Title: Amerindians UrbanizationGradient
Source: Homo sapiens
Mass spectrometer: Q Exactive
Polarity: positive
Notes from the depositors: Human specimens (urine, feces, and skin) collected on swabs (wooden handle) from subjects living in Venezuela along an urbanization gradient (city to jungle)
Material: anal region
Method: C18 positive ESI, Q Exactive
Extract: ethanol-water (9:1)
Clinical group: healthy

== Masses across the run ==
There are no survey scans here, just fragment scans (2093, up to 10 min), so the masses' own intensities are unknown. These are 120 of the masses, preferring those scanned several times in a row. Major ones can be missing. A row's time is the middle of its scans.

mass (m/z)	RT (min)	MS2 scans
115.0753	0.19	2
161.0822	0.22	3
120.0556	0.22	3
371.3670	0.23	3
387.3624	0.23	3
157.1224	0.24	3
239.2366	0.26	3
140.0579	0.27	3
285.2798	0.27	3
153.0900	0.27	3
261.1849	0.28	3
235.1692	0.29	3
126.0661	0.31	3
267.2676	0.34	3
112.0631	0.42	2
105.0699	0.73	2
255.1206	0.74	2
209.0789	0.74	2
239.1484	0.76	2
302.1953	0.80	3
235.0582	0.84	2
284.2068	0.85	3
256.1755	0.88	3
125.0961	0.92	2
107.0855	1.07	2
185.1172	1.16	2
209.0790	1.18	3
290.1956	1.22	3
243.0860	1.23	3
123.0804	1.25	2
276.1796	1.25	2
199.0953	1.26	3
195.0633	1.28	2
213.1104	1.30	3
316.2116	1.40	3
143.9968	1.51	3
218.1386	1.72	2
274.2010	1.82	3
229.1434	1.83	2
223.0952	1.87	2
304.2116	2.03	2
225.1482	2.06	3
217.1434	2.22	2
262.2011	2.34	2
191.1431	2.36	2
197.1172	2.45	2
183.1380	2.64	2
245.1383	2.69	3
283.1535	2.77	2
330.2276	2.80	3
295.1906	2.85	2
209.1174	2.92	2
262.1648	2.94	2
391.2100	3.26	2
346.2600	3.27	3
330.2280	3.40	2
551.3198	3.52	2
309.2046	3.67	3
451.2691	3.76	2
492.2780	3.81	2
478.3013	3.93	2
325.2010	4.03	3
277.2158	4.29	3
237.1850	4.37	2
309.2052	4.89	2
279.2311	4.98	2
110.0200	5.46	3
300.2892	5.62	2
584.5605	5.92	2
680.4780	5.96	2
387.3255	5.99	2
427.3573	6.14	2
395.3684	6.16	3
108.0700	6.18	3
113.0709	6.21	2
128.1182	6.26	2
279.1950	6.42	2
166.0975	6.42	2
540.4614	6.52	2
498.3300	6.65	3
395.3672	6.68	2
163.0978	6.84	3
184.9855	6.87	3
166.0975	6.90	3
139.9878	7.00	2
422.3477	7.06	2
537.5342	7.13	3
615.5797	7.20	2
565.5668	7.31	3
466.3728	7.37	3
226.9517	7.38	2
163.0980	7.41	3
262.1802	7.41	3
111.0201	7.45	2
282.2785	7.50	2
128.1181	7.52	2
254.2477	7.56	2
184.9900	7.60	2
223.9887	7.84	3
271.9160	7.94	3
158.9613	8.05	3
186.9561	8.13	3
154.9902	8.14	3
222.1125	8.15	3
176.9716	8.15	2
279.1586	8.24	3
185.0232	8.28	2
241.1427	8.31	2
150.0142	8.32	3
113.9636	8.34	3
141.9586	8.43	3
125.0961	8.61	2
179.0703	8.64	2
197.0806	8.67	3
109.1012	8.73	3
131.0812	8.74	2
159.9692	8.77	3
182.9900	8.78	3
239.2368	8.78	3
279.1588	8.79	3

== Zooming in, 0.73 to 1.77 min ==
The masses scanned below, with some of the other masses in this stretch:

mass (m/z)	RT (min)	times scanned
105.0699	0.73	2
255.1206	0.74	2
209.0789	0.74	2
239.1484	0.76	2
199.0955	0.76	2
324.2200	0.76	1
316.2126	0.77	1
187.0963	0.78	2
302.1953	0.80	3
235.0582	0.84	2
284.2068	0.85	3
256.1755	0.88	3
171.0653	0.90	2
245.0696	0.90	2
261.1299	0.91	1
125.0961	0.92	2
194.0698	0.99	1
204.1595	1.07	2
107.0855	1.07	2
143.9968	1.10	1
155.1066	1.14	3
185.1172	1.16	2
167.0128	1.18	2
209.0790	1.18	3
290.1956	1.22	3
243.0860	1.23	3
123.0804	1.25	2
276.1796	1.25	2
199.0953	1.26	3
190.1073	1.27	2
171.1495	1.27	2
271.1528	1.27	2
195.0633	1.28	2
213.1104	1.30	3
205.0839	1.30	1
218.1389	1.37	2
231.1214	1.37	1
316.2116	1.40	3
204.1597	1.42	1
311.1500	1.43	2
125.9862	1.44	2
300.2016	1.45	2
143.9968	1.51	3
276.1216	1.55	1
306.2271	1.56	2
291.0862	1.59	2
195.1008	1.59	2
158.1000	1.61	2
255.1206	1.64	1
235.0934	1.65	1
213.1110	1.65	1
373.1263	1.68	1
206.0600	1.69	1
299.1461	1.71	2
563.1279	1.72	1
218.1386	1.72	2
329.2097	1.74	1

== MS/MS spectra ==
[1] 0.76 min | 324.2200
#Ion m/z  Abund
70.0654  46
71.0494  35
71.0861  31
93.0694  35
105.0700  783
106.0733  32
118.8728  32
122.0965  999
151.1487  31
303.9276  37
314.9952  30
Low-mass fragments fit 122.0965 C8H12N+, 105.0700 C8H9+. Formula candidates: C15H34NO4S+ 0.33.

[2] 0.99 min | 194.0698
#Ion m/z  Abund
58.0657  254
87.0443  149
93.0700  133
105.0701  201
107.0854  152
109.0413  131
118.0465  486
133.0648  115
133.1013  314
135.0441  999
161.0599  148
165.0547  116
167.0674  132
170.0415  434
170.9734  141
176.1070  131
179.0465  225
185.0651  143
Low-mass fragments fit 87.0443 C4H7O2+, 58.0657 C3H8N+.

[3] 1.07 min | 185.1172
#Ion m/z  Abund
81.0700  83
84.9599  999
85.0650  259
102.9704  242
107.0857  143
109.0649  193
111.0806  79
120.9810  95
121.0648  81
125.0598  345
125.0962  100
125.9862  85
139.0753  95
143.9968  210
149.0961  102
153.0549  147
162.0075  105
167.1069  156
Likely formula C10H16O3 ([M+H]+, ion C10H17O3+). Much of the strong signal is not assigned to this ion.

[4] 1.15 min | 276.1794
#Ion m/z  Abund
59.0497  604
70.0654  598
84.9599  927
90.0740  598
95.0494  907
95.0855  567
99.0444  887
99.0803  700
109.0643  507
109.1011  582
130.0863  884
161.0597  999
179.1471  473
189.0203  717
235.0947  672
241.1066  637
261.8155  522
Tentative composition C13H26NO5+. This scan alone may not settle the call. Confidence 0.77.
Peak assignments: 59.0497: C3H7O+ | 70.0654: C4H8N+ | 95.0494: C6H7O+ | 95.0855: C7H11+ | 99.0444: C5H7O2+ | 99.0803: C6H11O+ | 109.0643: C7H9O+ | 109.1011: C8H13+ | 130.0863: C6H12NO2+

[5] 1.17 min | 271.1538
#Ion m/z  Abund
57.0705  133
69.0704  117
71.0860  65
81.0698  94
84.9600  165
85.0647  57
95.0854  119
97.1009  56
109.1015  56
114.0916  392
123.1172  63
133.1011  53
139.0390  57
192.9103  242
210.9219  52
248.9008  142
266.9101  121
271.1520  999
Losses from the precursor: C6H10O5 to 109.1015. Low-mass fragments fit 139.0390 C7H7O3+, 123.1172 C9H15+, 114.0916 C6H12NO+, 109.1015 C8H13+, 97.1009 C7H13+, 95.0854 C7H11+, 85.0647 C5H9O+, 81.0698 C6H9+, 71.0860 C5H11+, 69.0704 C5H9+, 57.0705 C4H9+.

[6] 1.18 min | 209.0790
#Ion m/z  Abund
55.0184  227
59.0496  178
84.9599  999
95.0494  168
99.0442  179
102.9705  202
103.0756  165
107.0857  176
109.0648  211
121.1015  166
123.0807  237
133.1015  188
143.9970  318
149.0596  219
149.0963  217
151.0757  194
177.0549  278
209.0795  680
Tentative composition C9H14NaO4+. Another ion of the same compound would help confirm this. Confidence 0.80.
Peak assignments: 55.0184: C3H3O+ | 59.0496: C3H7O+ | 95.0494: C6H7O+ | 99.0442: C5H7O2+ | 103.0756: C5H11O2+ | 107.0857: C8H11+ | 109.0648: C7H9O+ | 149.0596: C9H9O2+ | 151.0757: C9H11O2+ | 209.0795: C9H14NaO4+ precursor

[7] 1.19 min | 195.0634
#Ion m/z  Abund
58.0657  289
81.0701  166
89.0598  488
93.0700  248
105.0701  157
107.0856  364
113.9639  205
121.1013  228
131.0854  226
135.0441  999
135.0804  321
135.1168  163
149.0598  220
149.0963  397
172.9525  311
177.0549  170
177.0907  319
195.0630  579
Tentative composition C8H12NaO4+. This scan alone may not settle the call.

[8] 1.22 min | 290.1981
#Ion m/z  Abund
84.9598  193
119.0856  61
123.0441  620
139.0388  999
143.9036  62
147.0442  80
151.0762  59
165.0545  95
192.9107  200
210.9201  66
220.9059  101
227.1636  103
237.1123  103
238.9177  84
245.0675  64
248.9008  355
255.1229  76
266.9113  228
No annotation.

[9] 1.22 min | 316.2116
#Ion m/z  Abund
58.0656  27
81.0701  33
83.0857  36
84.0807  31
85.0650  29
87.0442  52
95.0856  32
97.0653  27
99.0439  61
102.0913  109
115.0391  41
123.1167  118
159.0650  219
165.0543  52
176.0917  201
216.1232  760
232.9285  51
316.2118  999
Tentatively COC(=O)CCC(=O)OCCN1C(C)(C)CC(O)CC1(C)C (C16H29NO5, [M+H]+). Confidence 0.64.
Chance of each structure for C16H29NO5 [M+H]+: 0.64 COC(=O)CCC(=O)OCCN1C(C)(C)CC(O)CC1(C)C | 0.06 C=C(CC(=O)OC)OOCCN1C(C)(C)CC(O)CC1(C)C | 0.03 COC(=O)CCC(=O)OCCN1C(C)(C)CCC(O)C1(C)C | 0.27 other
Peak assignments: 81.0701: C6H9+ | 83.0857: C6H11+ | 84.0807: C5H10N+ | 87.0442: C4H7O2+ | 95.0856: C7H11+ | 99.0439: C5H7O2+ | 102.0913: C5H12NO+ | 115.0391: C5H7O3+ | 123.1167: C9H15+ | 159.0650: C7H11O4+ | 165.0543: C9H9O3+ | 176.0917: C7H14NO4+ | 216.1232: C10H18NO4+ | 316.2118: C16H30NO5+ precursor

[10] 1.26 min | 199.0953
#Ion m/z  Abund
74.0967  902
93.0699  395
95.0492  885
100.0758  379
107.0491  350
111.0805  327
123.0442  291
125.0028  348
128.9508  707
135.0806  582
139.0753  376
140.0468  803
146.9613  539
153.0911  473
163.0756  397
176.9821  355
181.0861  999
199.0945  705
Losses from the precursor: C2H4O2 to 139.0753. Low-mass fragments fit 135.0806 C9H11O+, 123.0442 C7H7O2+, 111.0805 C7H11O+, 107.0491 C7H7O+, 95.0492 C6H7O+, 93.0699 C7H9+.

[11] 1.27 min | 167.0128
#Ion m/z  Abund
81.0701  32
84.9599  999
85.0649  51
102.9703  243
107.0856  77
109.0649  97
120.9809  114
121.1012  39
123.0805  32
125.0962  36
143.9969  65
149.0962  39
Likely inorganic or metal-containing ion. Confidence 0.80.

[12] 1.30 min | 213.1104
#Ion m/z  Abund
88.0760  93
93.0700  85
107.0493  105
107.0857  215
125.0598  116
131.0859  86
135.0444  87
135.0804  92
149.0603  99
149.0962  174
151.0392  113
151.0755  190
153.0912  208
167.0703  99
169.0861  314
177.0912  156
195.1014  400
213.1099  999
Tentative composition C9H18NaO4+. This spectrum alone may not be enough to confirm it.

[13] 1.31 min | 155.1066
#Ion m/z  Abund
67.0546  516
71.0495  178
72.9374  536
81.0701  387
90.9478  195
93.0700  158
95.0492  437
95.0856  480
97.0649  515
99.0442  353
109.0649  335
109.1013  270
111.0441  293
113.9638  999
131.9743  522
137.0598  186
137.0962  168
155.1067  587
Ion formula C9H15O2+; adduct and structure open. Confidence 1.00.
Peak assignments: 67.0546: C5H7+ | 71.0495: C4H7O+ | 81.0701: C6H9+ | 93.0700: C7H9+ | 95.0492: C6H7O+ | 95.0856: C7H11+ | 97.0649: C6H9O+ | 99.0442: C5H7O2+ | 109.0649: C7H9O+ | 109.1013: C8H13+ | 111.0441: C6H7O2+ | 137.0962: C9H13O+ | 155.1067: C9H15O2+ precursor

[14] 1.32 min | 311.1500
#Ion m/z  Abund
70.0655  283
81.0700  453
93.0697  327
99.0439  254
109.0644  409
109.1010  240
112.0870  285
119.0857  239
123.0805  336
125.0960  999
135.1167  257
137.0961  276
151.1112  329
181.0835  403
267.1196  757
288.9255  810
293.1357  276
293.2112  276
Low-mass fragments fit 137.0961 C9H13O+, 135.1167 C10H15+, 119.0857 C9H11+, 112.0870 C5H10N3+, 109.1010 C8H13+, 93.0697 C7H9+, 81.0700 C6H9+, 70.0655 C4H8N+. Often a marker: 70.0655 (proline immonium); isomers are possible.

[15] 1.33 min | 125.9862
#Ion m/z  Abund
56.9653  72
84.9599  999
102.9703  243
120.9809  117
Reads as calcium adduct ion (CaC3H4NO2+). Confidence 0.65.

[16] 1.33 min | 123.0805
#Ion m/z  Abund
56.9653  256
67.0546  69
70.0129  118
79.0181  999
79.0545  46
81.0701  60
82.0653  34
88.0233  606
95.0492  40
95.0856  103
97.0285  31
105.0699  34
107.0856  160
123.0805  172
Likely formula C8H10O ([M+H]+, ion C8H11O+).

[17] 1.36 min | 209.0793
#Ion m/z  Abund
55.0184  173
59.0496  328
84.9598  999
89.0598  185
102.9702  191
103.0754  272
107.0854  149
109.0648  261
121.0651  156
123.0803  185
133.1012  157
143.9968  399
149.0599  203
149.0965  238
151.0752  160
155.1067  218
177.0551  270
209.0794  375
Tentative composition C9H14NaO4+. Another ion of the same compound would help confirm this.

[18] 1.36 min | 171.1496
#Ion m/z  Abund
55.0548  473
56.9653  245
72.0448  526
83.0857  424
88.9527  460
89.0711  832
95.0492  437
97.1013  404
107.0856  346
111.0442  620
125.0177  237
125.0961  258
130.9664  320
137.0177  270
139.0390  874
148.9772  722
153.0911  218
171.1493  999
Tentative composition C9H19N2O+. This scan alone may not settle the call. Much of the strong signal is not assigned to this ion.

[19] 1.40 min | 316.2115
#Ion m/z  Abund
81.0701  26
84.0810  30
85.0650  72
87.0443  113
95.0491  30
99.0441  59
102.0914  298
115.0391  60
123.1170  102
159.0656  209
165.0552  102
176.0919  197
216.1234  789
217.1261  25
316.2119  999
Tentatively COC(=O)CCC(=O)OCCN1C(C)(C)CC(O)CC1(C)C (C16H29NO5, [M+H]+). Confidence 0.64.
Chance of each structure for C16H29NO5 [M+H]+: 0.64 COC(=O)CCC(=O)OCCN1C(C)(C)CC(O)CC1(C)C | 0.06 C=C(CC(=O)OC)OOCCN1C(C)(C)CC(O)CC1(C)C | 0.03 COC(=O)CCC(=O)OCCN1C(C)(C)CCC(O)C1(C)C | 0.27 other
Peak assignments: 85.0650: C5H9O+ | 87.0443: C4H7O2+ | 99.0441: C5H7O2+ | 102.0914: C5H12NO+ | 115.0391: C5H7O3+ | 123.1170: C9H15+ | 159.0656: C7H11O4+ | 165.0552: C9H9O3+ | 176.0919: C7H14NO4+ | 216.1234: C10H18NO4+ | 316.2119: C16H30NO5+ precursor

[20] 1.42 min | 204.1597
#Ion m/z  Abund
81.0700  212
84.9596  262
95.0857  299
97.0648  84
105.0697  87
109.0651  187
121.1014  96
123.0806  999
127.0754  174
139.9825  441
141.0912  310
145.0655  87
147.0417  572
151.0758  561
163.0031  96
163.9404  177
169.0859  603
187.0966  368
Likely formula C10H18O3 ([M+NH4]+, ion C10H22NO3+). Much of the strong signal is not assigned to this ion.

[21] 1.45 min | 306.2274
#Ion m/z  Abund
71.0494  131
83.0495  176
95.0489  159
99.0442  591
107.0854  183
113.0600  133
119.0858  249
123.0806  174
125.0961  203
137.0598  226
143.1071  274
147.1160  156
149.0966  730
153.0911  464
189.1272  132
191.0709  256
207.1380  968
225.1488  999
Likely formula C15H28O5 ([M+NH4]+, ion C15H32NO5+). This scan alone may not settle the call. Confidence 0.81.
Peak assignments: 71.0494: C4H7O+ | 83.0495: C5H7O+ | 95.0489: C6H7O+ | 99.0442: C5H7O2+ | 107.0854: C8H11+ | 113.0600: C6H9O2+ | 119.0858: C9H11+ | 137.0598: C8H9O2+ | 143.1071: C8H15O2+ | 149.0966: C10H13O+ | 153.0911: C9H13O2+ | 189.1272: C13H17O+ | 207.1380: C13H19O2+ | 225.1488: C13H21O3+

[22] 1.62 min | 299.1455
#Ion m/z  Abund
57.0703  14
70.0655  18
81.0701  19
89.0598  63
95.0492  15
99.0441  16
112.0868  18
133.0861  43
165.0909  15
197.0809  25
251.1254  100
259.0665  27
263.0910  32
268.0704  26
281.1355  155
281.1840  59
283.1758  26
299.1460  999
Losses from the precursor: H2O to 281.1355. Formula candidates: C11H19N6O4+ 0.53. Top candidate: [M+H]+ of C11H18N6O4. Under C11H19N6O4+: fragment formulas: 281.1355 C11H17N6O3+, 251.1254 C10H15N6O2+, 112.0868 C5H10N3+, 99.0441 C5H7O2+, 95.0492 C6H7O+, 89.0598 C4H9O2+, 81.0701 C6H9+, 70.0655 C4H8N+, 57.0703 C4H9+.

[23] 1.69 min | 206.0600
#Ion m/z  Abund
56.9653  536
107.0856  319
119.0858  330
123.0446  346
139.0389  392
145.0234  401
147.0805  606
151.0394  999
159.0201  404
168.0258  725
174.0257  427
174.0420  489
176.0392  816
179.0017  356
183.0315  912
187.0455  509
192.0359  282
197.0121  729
No annotation.

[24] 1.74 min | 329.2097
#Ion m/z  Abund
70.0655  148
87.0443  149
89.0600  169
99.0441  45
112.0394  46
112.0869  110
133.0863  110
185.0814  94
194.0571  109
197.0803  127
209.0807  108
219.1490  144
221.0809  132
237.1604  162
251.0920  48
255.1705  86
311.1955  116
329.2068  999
Low-mass fragments fit 112.0869 C5H10N3+, 112.0394 C5H6NO2+, 99.0441 C5H7O2+, 89.0600 C4H9O2+, 87.0443 C4H7O2+, 70.0655 C4H8N+. Often a marker: 89.0600 (polyethylene glycol unit), 70.0655 (proline immonium); isomers are possible.

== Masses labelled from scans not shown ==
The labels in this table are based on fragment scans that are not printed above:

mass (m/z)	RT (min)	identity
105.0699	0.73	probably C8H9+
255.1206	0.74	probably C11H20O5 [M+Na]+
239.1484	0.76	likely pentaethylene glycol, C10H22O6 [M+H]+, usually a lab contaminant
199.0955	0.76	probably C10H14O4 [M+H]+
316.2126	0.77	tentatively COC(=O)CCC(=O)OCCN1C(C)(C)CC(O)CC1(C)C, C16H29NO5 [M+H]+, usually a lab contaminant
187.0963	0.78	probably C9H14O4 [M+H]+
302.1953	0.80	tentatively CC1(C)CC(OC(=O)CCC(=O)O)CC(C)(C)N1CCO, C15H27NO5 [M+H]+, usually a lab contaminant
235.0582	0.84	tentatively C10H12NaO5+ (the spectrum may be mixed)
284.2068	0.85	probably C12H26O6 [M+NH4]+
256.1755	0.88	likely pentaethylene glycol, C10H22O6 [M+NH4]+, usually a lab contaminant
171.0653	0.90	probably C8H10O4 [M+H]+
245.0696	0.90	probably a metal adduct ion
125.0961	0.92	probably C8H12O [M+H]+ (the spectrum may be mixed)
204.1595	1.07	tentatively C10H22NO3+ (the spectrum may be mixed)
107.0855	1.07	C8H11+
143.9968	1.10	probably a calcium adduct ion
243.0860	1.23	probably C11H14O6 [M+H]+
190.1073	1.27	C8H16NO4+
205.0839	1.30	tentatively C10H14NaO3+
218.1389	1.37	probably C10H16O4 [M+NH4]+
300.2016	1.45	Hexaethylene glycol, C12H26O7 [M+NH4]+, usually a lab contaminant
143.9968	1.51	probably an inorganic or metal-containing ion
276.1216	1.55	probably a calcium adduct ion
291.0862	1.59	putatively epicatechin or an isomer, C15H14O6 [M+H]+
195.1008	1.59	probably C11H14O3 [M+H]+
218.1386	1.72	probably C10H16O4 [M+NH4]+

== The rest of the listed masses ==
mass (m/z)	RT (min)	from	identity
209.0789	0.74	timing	probably [M+Na]+ of the molecule that gives 187.0963 (C9H14O4)
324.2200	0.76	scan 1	unlabelled
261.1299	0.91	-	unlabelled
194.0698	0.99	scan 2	unlabelled
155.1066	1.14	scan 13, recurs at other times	C9H15O2+ (perhaps background, or a peak's tail)
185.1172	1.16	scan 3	probably C10H16O3 [M+H]+ (the spectrum may be mixed)
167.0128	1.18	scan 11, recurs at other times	probably an inorganic or metal-containing ion (perhaps background, or a peak's tail)
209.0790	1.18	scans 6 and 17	tentatively C9H14NaO4+
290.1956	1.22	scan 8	unlabelled
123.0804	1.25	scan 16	probably C8H10O [M+H]+
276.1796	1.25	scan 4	tentatively C13H26NO5+
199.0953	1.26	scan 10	unlabelled
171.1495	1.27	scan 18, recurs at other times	tentatively C9H19N2O+ (the spectrum may be mixed) (perhaps background, or a peak's tail)
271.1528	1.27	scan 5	unlabelled
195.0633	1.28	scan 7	tentatively C8H12NaO4+
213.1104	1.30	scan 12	tentatively C9H18NaO4+
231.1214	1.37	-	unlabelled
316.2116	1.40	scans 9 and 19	tentatively COC(=O)CCC(=O)OCCN1C(C)(C)CC(O)CC1(C)C, C16H29NO5 [M+H]+, usually a lab contaminant
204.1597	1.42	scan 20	probably C10H18O3 [M+NH4]+ (the spectrum may be mixed)
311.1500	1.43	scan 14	unlabelled
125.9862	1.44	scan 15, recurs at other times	probably a calcium adduct ion (perhaps background, or a peak's tail)
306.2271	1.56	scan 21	probably C15H28O5 [M+NH4]+
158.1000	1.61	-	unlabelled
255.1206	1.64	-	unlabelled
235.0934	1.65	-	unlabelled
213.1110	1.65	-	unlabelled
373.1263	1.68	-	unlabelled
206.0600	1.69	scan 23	unlabelled
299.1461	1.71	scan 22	unlabelled
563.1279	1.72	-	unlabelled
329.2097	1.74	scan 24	unlabelled

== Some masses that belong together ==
- At 0.78 min, 2 masses probably come from one molecule, C9H14O4: 187.0963 [M+H]+ and 209.0789 [M+Na]+.